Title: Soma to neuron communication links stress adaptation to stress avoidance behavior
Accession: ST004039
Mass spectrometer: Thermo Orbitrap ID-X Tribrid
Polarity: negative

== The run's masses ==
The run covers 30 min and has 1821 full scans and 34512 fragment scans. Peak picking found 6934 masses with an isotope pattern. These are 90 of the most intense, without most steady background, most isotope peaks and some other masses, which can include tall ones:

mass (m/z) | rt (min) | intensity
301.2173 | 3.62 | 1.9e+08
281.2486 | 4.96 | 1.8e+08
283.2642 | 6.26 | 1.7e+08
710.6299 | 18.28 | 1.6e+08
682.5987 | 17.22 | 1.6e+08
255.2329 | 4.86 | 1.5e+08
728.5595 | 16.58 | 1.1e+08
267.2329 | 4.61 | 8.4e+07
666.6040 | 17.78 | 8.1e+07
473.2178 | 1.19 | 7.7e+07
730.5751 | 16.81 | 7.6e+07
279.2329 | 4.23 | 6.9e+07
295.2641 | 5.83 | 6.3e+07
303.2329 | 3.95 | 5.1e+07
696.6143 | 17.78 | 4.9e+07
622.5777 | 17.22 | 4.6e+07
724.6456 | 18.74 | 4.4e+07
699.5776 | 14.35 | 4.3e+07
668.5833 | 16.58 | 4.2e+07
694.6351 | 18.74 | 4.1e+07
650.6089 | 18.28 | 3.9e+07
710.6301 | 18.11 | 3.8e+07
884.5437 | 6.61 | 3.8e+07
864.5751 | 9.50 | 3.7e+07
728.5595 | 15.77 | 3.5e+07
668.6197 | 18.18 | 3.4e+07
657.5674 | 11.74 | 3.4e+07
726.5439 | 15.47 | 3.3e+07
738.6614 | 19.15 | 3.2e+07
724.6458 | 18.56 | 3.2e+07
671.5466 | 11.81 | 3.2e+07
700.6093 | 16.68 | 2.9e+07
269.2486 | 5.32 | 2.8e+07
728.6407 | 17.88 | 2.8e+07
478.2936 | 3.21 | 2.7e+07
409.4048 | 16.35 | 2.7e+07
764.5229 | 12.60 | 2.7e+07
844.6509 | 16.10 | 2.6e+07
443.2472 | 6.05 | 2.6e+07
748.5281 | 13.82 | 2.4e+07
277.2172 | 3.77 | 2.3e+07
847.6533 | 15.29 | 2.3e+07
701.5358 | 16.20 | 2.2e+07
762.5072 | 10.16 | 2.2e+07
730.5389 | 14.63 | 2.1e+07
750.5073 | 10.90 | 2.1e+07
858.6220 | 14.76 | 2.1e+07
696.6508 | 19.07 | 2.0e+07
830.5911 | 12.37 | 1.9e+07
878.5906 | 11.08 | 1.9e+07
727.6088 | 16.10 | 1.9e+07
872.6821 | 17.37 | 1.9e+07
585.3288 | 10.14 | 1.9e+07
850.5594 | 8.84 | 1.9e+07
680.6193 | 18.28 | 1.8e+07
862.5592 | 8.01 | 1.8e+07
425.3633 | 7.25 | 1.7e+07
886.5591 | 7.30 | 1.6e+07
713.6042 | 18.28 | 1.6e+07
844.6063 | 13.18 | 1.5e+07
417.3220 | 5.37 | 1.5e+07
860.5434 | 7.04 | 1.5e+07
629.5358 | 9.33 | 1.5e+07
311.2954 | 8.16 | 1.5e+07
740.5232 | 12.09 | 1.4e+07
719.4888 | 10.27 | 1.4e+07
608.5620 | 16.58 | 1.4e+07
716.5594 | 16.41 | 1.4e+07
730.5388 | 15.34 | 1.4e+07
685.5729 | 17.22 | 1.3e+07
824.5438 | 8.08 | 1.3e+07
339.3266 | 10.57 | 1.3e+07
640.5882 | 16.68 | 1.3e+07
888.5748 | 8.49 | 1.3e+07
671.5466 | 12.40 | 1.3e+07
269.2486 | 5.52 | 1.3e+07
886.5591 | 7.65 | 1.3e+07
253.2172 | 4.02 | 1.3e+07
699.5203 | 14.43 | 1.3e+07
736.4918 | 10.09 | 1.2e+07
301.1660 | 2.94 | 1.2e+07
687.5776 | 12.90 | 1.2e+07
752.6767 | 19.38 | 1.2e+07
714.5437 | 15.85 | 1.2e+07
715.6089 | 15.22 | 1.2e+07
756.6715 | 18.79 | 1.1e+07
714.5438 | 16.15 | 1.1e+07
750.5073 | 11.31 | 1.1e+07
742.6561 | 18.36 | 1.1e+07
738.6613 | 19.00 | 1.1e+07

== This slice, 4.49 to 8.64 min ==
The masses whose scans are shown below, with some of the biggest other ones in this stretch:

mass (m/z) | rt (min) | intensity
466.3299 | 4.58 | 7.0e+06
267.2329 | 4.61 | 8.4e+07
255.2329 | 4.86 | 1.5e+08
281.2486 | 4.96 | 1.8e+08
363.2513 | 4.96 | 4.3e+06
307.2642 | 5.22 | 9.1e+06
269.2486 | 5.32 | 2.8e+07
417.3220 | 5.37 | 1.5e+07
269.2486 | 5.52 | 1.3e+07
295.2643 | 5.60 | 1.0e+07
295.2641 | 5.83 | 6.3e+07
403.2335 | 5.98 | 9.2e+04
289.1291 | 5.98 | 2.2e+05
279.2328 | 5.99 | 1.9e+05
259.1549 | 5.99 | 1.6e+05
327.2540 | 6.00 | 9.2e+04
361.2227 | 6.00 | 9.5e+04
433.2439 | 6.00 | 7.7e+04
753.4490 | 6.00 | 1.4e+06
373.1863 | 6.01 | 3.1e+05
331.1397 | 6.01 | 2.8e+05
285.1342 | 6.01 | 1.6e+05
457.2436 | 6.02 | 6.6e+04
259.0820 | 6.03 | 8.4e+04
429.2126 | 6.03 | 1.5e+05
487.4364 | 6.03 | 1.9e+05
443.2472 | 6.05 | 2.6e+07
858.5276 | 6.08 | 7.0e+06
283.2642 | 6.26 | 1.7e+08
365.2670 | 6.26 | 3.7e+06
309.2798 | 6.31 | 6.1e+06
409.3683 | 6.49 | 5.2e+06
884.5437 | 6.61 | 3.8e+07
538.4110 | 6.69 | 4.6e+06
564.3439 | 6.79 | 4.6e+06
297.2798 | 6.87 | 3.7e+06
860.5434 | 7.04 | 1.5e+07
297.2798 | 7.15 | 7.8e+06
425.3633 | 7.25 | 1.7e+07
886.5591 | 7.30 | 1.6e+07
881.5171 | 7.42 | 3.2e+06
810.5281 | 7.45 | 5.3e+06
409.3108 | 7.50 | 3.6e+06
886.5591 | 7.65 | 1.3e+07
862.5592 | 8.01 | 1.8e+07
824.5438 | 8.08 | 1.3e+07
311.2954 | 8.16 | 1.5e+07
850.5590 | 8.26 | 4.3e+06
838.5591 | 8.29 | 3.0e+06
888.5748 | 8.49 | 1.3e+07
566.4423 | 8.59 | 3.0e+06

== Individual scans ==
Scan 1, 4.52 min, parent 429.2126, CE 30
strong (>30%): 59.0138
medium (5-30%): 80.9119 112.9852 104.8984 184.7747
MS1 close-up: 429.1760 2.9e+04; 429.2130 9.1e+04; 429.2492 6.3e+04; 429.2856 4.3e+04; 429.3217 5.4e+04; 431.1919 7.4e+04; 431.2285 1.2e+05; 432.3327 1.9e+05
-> Composition C21H33O9-; not identified further. This scan alone may not settle the call. The spectrum may be mixed.
Peaks: m/z 59.0138 C2H3O2-

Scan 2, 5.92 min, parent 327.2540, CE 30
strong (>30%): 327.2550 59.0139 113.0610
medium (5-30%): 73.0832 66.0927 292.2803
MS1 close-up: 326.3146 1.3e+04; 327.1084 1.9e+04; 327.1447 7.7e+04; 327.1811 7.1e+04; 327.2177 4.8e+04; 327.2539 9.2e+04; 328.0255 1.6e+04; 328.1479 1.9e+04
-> Tentative composition C19H35O4-. The spectrum may be mixed.
Peaks: m/z 327.2550 precursor; m/z 113.0610 C6H9O2-; m/z 59.0139 C2H3O2-

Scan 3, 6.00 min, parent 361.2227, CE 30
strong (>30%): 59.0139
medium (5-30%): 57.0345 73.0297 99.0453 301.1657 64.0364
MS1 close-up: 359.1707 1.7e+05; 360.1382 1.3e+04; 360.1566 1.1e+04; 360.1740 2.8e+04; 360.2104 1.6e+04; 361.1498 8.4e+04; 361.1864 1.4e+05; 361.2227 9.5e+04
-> Composition C18H33O7-; not identified further.
Peaks: m/z 301.1657 C15H25O6- loss of C3H8O; m/z 99.0453 C5H7O2-; m/z 73.0297 C3H5O2-; m/z 59.0139 C2H3O2-; m/z 57.0345 C3H5O-

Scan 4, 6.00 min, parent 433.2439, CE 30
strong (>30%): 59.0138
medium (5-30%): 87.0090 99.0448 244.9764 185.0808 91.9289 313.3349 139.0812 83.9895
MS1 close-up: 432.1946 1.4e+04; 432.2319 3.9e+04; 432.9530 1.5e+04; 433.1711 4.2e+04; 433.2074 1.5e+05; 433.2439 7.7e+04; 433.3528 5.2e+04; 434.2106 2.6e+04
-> Tentative composition C21H37O9-. This scan alone may not settle the call. The spectrum may be mixed.
Peaks: m/z 99.0448 C5H7O2-; m/z 87.0090 C3H3O3-; m/z 59.0138 C2H3O2-

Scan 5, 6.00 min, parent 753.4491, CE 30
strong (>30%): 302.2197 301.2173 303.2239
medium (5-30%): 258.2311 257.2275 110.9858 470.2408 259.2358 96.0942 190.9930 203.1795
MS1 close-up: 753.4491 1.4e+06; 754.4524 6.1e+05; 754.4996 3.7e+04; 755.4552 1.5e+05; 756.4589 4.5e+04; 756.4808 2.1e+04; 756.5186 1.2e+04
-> Tentative composition C44H66O8P-. Likely class: Glycerophospholipids.
Ranked candidates for C44H67O8P [M-H]-: 0.25 CCC=CCC=CCC=CCC=CCC=CCCCC(=O)OCC(COP(=O)(O)OC)OC(=O)CCCC=CCC=CCC=CCC=CCC=CCC; 0.75 not listed
Peaks: m/z 301.2173 C20H29O2-; m/z 257.2275 C19H29-; m/z 203.1795 C15H23-; m/z 110.9858 CH4O4P-

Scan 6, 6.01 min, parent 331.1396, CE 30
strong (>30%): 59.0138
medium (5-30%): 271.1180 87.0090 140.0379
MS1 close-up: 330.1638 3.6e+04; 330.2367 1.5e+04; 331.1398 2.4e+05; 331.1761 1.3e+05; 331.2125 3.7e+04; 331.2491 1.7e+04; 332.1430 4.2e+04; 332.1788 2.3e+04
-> Composition C15H23O8-; not identified further.
Peaks: m/z 271.1180 C13H19O6- loss of C2H4O2; m/z 87.0090 C3H3O3-; m/z 59.0138 C2H3O2-

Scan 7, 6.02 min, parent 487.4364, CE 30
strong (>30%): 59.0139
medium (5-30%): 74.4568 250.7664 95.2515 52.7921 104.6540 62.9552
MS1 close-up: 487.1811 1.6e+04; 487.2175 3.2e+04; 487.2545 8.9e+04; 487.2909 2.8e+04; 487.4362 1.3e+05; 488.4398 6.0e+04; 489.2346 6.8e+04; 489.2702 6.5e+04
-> Tentative composition C29H59O5-. The spectrum may be mixed.
Peaks: m/z 59.0139 C2H3O2-

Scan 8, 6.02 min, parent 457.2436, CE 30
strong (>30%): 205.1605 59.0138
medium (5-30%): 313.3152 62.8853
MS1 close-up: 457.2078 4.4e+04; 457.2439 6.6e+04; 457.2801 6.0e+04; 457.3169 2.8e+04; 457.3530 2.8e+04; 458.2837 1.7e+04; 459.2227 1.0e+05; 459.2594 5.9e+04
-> Composition C23H37O9-; not identified further. This ion alone may not settle the call.
Peaks: m/z 205.1605 C14H21O-; m/z 59.0138 C2H3O2-

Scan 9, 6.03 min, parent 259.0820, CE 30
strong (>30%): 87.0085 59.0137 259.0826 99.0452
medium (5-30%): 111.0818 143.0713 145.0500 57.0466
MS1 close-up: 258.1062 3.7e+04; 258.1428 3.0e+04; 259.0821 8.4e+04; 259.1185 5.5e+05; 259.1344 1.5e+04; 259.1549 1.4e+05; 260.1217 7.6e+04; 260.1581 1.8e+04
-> Composition C11H15O7-; not identified further.
Peaks: m/z 259.0826 precursor; m/z 145.0500 C6H9O4-; m/z 143.0713 C7H11O3-; m/z 111.0818 C7H11O-; m/z 99.0452 C5H7O2-; m/z 87.0085 C3H3O3-; m/z 59.0137 C2H3O2-

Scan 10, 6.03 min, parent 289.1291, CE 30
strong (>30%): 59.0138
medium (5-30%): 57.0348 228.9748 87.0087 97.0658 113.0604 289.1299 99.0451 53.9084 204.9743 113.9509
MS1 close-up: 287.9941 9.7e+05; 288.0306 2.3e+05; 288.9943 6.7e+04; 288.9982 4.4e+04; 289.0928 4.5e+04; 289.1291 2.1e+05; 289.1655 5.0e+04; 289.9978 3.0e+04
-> Tentative composition C13H21O7-.
Peaks: m/z 289.1299 precursor; m/z 113.0604 C6H9O2-; m/z 99.0451 C5H7O2-; m/z 97.0658 C6H9O-; m/z 87.0087 C3H3O3-; m/z 59.0138 C2H3O2-; m/z 57.0348 C3H5O-

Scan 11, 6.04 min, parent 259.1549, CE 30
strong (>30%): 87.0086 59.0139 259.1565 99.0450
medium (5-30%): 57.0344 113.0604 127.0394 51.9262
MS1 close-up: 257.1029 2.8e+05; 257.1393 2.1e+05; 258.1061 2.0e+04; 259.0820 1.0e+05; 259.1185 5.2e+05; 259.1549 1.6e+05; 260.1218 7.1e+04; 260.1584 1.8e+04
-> Composition C13H23O5-; not identified further.
Peaks: m/z 259.1565 precursor; m/z 127.0394 C6H7O3-; m/z 113.0604 C6H9O2-; m/z 99.0450 C5H7O2-; m/z 87.0086 C3H3O3-; m/z 59.0139 C2H3O2-; m/z 57.0344 C3H5O-

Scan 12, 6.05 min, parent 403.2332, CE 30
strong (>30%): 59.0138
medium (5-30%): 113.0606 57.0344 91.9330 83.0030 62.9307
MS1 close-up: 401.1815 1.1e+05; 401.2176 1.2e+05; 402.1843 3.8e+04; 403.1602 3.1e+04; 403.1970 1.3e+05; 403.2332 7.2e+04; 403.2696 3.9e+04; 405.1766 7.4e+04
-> Composition C20H35O8-; not identified further.
Peaks: m/z 113.0606 C6H9O2-; m/z 59.0138 C2H3O2-; m/z 57.0344 C3H5O-

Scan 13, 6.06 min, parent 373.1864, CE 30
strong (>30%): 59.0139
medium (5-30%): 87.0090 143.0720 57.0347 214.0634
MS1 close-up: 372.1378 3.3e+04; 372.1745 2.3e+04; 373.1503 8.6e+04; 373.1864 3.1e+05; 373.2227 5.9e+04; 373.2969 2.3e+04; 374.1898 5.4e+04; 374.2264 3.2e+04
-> Composition C18H29O8-; not identified further.
Peaks: m/z 143.0720 C7H11O3-; m/z 87.0090 C3H3O3-; m/z 59.0139 C2H3O2-; m/z 57.0347 C3H5O-

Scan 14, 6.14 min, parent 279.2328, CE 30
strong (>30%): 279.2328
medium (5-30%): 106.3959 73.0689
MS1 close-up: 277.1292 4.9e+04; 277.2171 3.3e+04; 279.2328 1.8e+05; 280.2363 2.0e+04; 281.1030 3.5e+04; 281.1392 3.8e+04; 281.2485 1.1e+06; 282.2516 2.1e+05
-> Composition C18H31O2-; not identified further. May be an in-source fragment.

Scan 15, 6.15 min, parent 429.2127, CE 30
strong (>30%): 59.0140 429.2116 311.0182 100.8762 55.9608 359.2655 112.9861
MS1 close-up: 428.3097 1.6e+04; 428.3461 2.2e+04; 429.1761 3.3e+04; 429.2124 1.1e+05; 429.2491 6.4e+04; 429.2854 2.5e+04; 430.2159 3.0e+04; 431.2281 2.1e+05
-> Composition C21H33O9-; not identified further. This scan alone may not settle the call. The spectrum may be mixed.

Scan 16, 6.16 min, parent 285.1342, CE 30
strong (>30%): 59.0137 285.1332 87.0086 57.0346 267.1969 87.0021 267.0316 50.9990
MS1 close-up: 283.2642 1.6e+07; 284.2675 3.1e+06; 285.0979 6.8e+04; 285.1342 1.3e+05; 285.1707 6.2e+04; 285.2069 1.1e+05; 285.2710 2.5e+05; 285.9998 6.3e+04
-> Tentative composition C14H21O6-. The spectrum may be mixed.
Peaks: m/z 285.1332 precursor; m/z 87.0086 C3H3O3-; m/z 59.0137 C2H3O2-; m/z 57.0346 C3H5O-

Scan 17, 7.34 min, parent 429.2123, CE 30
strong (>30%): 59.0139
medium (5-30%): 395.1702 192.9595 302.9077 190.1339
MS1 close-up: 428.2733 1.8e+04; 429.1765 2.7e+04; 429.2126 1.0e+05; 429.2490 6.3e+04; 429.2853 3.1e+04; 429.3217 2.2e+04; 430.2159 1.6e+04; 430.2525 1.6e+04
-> Tentative composition C21H33O9-. This scan alone may not settle the call. The spectrum may be mixed.
Peaks: m/z 395.1702 C20H27O8-; m/z 59.0139 C2H3O2-

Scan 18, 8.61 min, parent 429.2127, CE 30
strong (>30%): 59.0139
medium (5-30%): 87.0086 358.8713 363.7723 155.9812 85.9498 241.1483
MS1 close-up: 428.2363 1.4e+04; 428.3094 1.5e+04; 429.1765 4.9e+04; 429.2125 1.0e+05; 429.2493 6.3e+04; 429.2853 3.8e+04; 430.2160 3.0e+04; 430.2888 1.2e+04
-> Tentative composition C21H33O9-. This scan alone may not settle the call. The spectrum may be mixed.
Peaks: m/z 87.0086 C3H3O3-; m/z 59.0139 C2H3O2-

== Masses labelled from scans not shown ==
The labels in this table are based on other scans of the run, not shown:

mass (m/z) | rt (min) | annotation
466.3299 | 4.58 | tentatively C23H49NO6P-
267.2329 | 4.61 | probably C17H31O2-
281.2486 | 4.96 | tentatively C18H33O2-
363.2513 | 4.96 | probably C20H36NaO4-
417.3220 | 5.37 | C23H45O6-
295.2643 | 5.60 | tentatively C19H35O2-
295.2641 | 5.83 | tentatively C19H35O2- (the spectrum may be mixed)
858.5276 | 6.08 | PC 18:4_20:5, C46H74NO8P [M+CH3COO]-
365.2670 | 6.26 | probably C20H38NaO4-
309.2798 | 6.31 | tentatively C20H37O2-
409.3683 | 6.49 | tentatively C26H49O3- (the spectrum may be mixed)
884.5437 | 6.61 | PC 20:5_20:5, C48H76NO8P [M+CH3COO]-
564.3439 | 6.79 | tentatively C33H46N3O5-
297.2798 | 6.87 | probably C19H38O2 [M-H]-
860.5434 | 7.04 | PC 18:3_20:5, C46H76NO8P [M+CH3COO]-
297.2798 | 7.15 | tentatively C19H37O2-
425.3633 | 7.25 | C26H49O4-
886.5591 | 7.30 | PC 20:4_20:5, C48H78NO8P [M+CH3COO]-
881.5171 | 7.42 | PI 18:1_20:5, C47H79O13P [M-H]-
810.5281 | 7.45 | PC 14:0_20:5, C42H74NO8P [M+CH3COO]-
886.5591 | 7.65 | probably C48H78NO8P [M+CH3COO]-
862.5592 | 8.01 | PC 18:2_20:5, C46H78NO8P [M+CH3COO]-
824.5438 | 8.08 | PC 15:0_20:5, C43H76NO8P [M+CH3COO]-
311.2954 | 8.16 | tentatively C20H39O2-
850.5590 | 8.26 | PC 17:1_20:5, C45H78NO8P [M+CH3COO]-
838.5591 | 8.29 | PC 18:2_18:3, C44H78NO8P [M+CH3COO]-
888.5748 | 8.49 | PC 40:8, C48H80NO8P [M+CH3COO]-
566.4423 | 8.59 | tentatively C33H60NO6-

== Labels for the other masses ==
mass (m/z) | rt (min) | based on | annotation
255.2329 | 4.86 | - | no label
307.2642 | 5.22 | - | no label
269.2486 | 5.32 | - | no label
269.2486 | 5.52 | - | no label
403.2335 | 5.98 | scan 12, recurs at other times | C20H35O8- (perhaps background, or a peak's tail)
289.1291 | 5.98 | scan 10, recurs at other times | tentatively C13H21O7- (perhaps background, or a peak's tail)
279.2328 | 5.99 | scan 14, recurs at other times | probably C18H31O2- (perhaps background, or a peak's tail)
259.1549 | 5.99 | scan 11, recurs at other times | C13H23O5- (perhaps background, or a peak's tail)
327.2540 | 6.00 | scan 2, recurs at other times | tentatively C19H35O4- (the spectrum may be mixed) (perhaps background, or a peak's tail)
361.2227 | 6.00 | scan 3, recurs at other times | C18H33O7- (perhaps background, or a peak's tail)
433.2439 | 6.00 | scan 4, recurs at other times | tentatively C21H37O9- (the spectrum may be mixed) (perhaps background, or a peak's tail)
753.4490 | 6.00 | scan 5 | tentatively C44H66O8P-
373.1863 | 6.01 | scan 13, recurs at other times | C18H29O8- (perhaps background, or a peak's tail)
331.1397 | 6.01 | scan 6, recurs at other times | C15H23O8- (perhaps background, or a peak's tail)
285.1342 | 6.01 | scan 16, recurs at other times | tentatively C14H21O6- (the spectrum may be mixed) (perhaps background, or a peak's tail)
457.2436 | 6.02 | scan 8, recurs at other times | probably C23H37O9- (perhaps background, or a peak's tail)
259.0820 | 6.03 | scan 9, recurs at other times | C11H15O7- (perhaps background, or a peak's tail)
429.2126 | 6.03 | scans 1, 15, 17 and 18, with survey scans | probably an isotope peak of 427.2144, and not the ion that its scan alone suggests
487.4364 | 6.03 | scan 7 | tentatively C29H59O5- (the spectrum may be mixed)
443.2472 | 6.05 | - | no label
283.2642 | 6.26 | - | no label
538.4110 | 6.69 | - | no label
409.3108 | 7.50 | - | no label